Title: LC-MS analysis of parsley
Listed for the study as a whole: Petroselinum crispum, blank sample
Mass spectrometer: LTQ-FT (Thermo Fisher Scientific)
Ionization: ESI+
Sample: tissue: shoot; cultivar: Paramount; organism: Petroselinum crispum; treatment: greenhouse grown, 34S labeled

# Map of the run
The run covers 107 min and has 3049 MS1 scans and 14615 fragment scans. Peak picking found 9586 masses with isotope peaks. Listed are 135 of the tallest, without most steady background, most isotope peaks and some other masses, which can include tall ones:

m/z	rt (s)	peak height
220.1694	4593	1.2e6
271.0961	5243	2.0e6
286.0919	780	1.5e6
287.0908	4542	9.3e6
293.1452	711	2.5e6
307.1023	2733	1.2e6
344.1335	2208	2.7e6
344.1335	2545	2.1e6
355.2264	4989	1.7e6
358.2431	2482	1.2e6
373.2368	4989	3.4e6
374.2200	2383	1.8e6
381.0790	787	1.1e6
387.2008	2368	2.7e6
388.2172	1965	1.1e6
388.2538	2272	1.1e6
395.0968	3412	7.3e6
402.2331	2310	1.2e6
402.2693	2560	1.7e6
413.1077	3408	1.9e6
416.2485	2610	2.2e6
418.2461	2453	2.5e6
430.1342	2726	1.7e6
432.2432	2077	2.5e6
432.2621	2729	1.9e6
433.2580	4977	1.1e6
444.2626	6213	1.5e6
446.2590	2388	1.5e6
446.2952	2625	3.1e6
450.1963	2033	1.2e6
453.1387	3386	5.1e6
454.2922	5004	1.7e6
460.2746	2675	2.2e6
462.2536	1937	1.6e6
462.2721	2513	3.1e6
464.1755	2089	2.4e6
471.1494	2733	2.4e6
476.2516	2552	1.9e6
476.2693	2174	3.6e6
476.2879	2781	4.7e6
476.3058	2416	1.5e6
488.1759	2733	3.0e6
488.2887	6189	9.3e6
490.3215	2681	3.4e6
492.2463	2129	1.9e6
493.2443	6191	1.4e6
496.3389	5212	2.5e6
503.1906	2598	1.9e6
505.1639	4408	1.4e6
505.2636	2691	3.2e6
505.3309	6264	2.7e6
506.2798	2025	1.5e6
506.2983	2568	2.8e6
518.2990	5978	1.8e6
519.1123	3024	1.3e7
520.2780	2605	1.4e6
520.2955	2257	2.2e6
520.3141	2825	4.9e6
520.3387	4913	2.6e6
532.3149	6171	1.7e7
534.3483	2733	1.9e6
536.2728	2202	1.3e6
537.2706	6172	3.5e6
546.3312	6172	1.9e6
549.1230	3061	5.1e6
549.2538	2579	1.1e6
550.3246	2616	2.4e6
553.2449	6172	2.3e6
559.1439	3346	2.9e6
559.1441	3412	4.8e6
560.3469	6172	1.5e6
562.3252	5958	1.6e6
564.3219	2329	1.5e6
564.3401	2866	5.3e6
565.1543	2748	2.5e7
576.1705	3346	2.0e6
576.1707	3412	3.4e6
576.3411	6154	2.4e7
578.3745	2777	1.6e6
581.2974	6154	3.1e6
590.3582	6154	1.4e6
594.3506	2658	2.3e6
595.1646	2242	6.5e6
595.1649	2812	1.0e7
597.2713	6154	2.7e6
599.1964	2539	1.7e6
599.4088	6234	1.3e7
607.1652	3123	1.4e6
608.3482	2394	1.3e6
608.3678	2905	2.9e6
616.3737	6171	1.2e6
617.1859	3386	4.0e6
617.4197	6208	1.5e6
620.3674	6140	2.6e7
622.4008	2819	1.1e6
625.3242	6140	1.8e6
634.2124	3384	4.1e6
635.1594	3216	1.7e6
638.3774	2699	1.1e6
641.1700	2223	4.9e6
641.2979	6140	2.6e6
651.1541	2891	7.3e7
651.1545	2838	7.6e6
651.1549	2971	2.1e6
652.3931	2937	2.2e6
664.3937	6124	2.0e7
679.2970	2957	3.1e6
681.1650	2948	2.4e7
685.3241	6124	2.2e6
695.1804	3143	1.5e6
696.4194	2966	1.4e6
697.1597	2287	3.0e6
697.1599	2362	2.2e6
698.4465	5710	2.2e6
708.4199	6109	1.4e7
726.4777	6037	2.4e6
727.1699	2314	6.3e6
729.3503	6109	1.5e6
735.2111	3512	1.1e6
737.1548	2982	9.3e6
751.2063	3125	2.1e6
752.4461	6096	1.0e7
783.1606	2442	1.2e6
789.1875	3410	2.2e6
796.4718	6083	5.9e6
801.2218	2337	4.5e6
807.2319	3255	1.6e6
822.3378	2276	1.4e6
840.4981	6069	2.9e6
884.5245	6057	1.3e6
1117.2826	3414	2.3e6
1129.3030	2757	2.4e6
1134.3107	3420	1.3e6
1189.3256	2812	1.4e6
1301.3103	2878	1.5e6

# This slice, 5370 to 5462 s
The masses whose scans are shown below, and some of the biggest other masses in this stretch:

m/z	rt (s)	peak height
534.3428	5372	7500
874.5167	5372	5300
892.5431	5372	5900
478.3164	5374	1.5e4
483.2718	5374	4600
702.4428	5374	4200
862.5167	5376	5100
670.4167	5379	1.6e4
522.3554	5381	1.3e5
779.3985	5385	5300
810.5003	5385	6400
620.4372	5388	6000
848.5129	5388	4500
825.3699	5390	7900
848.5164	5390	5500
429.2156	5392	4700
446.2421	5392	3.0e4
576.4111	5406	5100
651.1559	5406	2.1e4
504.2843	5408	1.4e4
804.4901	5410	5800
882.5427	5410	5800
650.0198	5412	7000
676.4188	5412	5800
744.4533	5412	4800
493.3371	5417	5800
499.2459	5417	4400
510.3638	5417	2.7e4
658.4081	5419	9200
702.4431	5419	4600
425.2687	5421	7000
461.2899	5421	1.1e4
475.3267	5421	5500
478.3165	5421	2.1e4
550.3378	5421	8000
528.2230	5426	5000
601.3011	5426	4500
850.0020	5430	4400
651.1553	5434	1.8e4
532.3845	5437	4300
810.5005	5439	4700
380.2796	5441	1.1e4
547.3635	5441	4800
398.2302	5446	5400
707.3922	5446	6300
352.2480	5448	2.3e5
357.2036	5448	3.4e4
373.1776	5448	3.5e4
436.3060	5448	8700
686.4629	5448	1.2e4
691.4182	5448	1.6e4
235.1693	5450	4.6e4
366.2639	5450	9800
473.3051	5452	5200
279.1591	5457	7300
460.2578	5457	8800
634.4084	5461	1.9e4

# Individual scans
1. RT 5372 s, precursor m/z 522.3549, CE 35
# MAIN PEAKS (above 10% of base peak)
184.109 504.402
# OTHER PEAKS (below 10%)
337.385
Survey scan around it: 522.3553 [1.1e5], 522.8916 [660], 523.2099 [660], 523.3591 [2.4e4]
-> Best ion formula, uncertain: C26H53NO7P+. This scan alone may not settle the call. Much of the strong signal is not assigned to this ion.

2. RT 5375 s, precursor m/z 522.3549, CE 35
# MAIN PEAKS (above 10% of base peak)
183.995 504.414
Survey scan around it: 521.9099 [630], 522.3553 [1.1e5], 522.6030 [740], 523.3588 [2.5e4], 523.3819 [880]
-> Best ion formula, uncertain: C26H53NO7P+. Much of the strong signal is not assigned to this ion.

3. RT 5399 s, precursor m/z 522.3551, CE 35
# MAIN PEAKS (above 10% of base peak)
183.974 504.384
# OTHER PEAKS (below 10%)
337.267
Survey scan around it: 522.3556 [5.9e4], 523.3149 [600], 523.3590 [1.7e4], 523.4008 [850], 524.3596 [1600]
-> Ion formula C26H53NO7P+; adduct and structure open. This scan alone may not settle the call. Much of the strong signal is not assigned to this ion.

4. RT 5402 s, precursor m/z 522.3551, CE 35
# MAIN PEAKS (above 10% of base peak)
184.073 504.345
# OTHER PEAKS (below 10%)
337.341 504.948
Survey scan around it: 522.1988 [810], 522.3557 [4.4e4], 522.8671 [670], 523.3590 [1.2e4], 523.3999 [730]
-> Ion formula C26H53NO7P+; adduct and structure open.
Assigned peaks:
- 184.073 = C5H15NO4P+
- 504.345 = C26H51NO6P+ loss of H2O

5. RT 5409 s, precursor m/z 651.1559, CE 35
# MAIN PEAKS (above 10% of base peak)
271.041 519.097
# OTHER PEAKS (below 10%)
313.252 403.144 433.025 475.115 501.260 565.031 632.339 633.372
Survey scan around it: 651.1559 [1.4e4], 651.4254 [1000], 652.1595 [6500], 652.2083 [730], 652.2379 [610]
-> Ion formula C29H31O17+; adduct and structure open. This scan alone may not settle the call.

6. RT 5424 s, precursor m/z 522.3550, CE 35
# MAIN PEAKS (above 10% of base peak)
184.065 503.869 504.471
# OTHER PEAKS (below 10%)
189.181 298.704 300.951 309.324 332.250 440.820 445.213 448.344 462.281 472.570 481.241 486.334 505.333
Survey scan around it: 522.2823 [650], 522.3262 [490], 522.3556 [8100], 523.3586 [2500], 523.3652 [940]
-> Ion formula C26H53NO7P+; adduct and structure open. This scan alone may not settle the call. Much of the strong signal is not assigned to this ion.

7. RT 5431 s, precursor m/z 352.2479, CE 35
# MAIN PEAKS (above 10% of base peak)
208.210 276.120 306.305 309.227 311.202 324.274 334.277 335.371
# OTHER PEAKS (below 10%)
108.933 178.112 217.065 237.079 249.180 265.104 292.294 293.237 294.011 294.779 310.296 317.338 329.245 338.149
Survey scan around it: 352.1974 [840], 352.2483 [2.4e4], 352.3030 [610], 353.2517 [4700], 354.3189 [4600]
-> Best ion formula, uncertain: C20H34NO4+. Much of the strong signal is not assigned to this ion.

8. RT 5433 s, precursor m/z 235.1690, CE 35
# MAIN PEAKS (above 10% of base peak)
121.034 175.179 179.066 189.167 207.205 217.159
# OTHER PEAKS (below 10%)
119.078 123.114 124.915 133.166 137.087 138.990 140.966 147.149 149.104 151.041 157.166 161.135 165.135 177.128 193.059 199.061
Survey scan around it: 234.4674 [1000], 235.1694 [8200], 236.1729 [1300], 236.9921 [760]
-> Ion formula C15H23O2+; adduct and structure open.

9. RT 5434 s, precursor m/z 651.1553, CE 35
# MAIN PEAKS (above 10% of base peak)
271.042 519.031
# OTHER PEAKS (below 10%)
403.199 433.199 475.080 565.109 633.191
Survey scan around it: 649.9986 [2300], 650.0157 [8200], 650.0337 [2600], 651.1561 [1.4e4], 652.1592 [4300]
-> Formula candidates: C21H37N2O17P2+ 0.30.

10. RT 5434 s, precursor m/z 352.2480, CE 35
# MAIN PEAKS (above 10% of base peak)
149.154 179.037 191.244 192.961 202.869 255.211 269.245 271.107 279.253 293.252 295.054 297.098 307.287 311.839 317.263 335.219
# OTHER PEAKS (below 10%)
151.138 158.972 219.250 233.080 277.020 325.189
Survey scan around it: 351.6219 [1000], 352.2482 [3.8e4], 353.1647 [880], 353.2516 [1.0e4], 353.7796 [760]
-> Best ion formula, uncertain: C20H34NO4+. This scan alone may not settle the call.

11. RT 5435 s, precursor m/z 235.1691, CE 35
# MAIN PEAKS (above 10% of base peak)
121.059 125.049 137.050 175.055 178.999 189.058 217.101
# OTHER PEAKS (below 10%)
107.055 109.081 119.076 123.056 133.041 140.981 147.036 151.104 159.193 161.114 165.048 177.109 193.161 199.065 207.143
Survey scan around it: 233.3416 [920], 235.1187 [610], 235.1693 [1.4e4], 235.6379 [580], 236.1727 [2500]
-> Ion formula C15H23O2+; adduct and structure open. This scan alone may not settle the call. Much of the strong signal is not assigned to this ion.

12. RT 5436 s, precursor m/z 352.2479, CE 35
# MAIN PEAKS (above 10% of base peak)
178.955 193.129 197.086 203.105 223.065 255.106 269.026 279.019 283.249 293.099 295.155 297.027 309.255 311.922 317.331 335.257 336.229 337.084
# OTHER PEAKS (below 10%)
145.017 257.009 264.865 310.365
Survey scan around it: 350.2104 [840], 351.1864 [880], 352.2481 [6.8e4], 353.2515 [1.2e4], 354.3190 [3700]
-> Best ion formula, uncertain: C20H34NO4+. Much of the strong signal is not assigned to this ion.

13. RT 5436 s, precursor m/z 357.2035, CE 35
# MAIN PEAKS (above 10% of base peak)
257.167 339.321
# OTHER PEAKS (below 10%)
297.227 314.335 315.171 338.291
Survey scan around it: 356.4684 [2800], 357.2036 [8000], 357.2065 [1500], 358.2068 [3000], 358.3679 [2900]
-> Comes out with scan 7, and the two masses fit one molecule, C20H30O4, as [M+NH4]+ there and [M+Na]+ here. Without that clue: Best ion formula, uncertain: C15H34O7P+. The spectrum may be mixed.

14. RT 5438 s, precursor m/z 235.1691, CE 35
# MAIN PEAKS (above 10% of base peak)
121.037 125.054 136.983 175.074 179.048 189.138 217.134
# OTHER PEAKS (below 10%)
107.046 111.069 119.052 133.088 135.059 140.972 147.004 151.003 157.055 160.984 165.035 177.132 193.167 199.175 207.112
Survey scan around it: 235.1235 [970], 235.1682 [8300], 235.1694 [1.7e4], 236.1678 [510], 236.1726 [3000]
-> Ion formula C15H23O2+; adduct and structure open. This scan alone may not settle the call. Much of the strong signal is not assigned to this ion.

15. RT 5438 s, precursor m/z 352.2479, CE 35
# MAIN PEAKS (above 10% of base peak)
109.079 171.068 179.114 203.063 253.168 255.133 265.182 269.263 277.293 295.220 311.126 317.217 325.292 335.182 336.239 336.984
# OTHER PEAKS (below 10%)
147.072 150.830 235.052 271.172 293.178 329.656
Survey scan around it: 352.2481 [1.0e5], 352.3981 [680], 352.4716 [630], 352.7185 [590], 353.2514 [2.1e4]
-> Best ion formula, uncertain: C20H34NO4+. Much of the strong signal is not assigned to this ion.

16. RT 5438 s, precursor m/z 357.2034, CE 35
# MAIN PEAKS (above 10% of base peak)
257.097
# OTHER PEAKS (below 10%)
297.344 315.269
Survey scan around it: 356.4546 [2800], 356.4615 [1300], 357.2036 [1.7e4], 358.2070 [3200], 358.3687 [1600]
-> Appears at about the same time as scan 7, and together they fit one molecule, C20H30O4, as [M+NH4]+ there and [M+Na]+ here. That would make the ion C20H30NaO4+.

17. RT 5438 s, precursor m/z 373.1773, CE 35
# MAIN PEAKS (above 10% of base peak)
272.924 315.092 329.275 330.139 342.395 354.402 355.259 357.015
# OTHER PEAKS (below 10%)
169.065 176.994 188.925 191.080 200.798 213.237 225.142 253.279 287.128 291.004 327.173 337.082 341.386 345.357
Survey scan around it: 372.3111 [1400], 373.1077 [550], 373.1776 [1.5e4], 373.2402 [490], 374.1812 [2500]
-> Comes out with scan 7, and together they fit one molecule, C20H30O4, as [M+NH4]+ there and [M+K]+ here. The ion is then C20H30KO4+.

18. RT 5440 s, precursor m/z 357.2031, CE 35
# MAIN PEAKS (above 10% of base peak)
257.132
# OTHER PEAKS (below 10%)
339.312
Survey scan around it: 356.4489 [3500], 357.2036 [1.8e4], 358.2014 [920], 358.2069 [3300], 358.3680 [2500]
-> Elutes with scan 7, and together they fit one molecule, C20H30O4, as [M+NH4]+ there and [M+Na]+ here. So this ion is probably C20H30NaO4+.

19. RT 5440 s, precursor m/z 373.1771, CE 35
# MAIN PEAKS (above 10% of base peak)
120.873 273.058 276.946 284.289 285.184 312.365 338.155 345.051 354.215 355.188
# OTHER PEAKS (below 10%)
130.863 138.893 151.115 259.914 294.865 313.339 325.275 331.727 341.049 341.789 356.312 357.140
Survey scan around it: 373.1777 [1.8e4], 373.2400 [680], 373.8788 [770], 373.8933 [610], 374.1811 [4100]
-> Appears at about the same time as scan 7, and together they fit one molecule, C20H30O4, as [M+NH4]+ there and [M+K]+ here. The ion is then C20H30KO4+.

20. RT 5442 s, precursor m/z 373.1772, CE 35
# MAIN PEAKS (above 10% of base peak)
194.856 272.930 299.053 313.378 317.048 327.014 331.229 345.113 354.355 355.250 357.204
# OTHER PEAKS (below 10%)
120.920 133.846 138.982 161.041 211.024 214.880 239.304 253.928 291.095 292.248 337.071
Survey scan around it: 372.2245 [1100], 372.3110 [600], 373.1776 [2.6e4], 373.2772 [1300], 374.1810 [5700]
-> Comes out with scan 7, and together they fit one molecule, C20H30O4, as [M+NH4]+ there and [M+K]+ here. So this ion is probably C20H30KO4+.

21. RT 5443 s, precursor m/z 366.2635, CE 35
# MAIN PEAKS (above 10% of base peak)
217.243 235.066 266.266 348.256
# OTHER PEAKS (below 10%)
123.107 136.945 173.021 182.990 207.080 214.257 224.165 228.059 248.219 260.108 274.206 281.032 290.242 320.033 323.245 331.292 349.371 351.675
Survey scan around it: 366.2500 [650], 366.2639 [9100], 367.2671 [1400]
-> Best ion formula, uncertain: C21H36NO4+. Much of the strong signal is not assigned to this ion.

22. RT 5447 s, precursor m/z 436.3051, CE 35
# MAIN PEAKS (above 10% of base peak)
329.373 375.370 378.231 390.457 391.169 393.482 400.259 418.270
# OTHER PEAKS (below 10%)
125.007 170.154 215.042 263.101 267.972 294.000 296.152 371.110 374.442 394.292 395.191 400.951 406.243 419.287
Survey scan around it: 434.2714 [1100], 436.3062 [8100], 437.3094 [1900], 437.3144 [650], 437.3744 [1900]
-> Best ion formula, uncertain: C25H42NO5+.

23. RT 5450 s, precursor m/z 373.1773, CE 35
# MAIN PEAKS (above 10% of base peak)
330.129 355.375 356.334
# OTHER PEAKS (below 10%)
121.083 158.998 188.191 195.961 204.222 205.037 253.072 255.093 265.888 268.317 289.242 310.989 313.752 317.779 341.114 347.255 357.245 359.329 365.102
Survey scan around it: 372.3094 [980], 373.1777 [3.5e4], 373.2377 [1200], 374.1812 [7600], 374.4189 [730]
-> This mass peaks at the same time as that of scan 7, and together they fit one molecule, C20H30O4, as [M+NH4]+ there and [M+K]+ here. That would make the ion C20H30KO4+.

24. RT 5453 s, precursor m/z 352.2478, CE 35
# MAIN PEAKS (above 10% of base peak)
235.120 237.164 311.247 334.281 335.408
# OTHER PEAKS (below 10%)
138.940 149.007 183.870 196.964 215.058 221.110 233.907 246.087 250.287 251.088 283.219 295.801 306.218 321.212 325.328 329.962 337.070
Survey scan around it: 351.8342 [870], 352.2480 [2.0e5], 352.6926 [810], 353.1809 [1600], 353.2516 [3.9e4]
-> Best ion formula, uncertain: C20H34NO4+. Much of the strong signal is not assigned to this ion.

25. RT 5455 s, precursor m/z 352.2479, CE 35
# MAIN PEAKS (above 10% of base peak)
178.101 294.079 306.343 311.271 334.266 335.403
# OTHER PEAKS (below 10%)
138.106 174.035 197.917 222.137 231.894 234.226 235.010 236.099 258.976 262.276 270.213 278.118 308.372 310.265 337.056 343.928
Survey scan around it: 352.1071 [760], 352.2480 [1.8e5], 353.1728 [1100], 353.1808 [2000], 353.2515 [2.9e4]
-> Best ion formula, uncertain: C20H34NO4+. This scan alone may not settle the call. Much of the strong signal is not assigned to this ion.

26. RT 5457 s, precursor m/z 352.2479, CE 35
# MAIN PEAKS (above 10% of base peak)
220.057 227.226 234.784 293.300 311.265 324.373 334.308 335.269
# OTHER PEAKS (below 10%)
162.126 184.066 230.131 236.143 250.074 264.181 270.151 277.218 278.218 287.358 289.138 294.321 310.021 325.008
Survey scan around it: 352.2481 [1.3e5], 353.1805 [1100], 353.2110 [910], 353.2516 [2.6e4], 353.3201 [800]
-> Best ion formula, uncertain: C20H34NO4+. Much of the strong signal is not assigned to this ion.

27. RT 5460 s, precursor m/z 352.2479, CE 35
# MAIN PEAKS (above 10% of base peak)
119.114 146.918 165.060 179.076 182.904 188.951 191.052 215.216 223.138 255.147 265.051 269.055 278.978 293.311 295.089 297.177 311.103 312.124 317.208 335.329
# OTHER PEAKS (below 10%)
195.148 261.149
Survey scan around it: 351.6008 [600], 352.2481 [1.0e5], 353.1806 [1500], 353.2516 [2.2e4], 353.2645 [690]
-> Best ion formula, uncertain: C20H34NO4+. Much of the strong signal is not assigned to this ion.

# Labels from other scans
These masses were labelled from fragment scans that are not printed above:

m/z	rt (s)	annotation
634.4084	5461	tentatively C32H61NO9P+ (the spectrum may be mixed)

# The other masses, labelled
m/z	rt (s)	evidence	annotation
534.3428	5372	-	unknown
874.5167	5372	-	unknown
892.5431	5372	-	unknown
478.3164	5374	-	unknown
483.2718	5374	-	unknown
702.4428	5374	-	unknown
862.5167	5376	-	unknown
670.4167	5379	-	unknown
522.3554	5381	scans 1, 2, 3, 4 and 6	tentatively C26H53NO7P+ (the spectrum may be mixed)
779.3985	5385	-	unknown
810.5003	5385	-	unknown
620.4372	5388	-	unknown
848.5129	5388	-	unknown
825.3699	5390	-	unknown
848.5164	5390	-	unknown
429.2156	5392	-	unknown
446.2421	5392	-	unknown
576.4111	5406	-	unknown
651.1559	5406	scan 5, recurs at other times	probably C29H31O17+ (perhaps background, or a peak's tail)
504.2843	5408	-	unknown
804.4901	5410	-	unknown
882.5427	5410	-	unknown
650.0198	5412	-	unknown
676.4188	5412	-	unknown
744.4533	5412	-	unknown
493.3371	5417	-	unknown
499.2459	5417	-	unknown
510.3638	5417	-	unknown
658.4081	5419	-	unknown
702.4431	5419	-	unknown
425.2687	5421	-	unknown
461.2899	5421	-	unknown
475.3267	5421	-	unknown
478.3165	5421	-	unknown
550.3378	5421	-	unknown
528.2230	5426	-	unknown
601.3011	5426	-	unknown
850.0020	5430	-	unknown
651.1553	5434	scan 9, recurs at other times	unknown (perhaps background, or a peak's tail)
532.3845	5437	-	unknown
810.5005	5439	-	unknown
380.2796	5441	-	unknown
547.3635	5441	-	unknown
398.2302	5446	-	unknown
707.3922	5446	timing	probably [2M+K]+ of the molecule that gives 352.2480 (tentatively C20H30O4)
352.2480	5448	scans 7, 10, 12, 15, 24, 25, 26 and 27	tentatively C20H34NO4+ (the spectrum may be mixed), which with 373.1776, 691.4182, 686.4629 and 707.3922 fits [M+NH4]+ of C20H30O4
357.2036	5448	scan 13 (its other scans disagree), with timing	tentatively C15H34O7P+ (the spectrum may be mixed), though it may just be [M+Na]+ of the molecule that gives 352.2480 (tentatively C20H30O4)
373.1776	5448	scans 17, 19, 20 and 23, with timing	probably [M+K]+ of the molecule that gives 352.2480 (tentatively C20H30O4)
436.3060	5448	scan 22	tentatively C25H42NO5+
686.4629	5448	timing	probably [2M+NH4]+ of the molecule that gives 352.2480 (tentatively C20H30O4)
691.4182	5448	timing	probably [2M+Na]+ of the molecule that gives 352.2480 (tentatively C20H30O4)
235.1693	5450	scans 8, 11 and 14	probably C15H23O2+
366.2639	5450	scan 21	tentatively C21H36NO4+ (the spectrum may be mixed)
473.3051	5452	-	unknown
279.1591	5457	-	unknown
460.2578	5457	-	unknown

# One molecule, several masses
- At 5448 s, 5 masses probably come from one molecule, C20H30O4: 352.2480 [M+NH4]+, 373.1776 [M+K]+, 691.4182 [2M+Na]+, 686.4629 [2M+NH4]+ and 707.3922 [2M+K]+.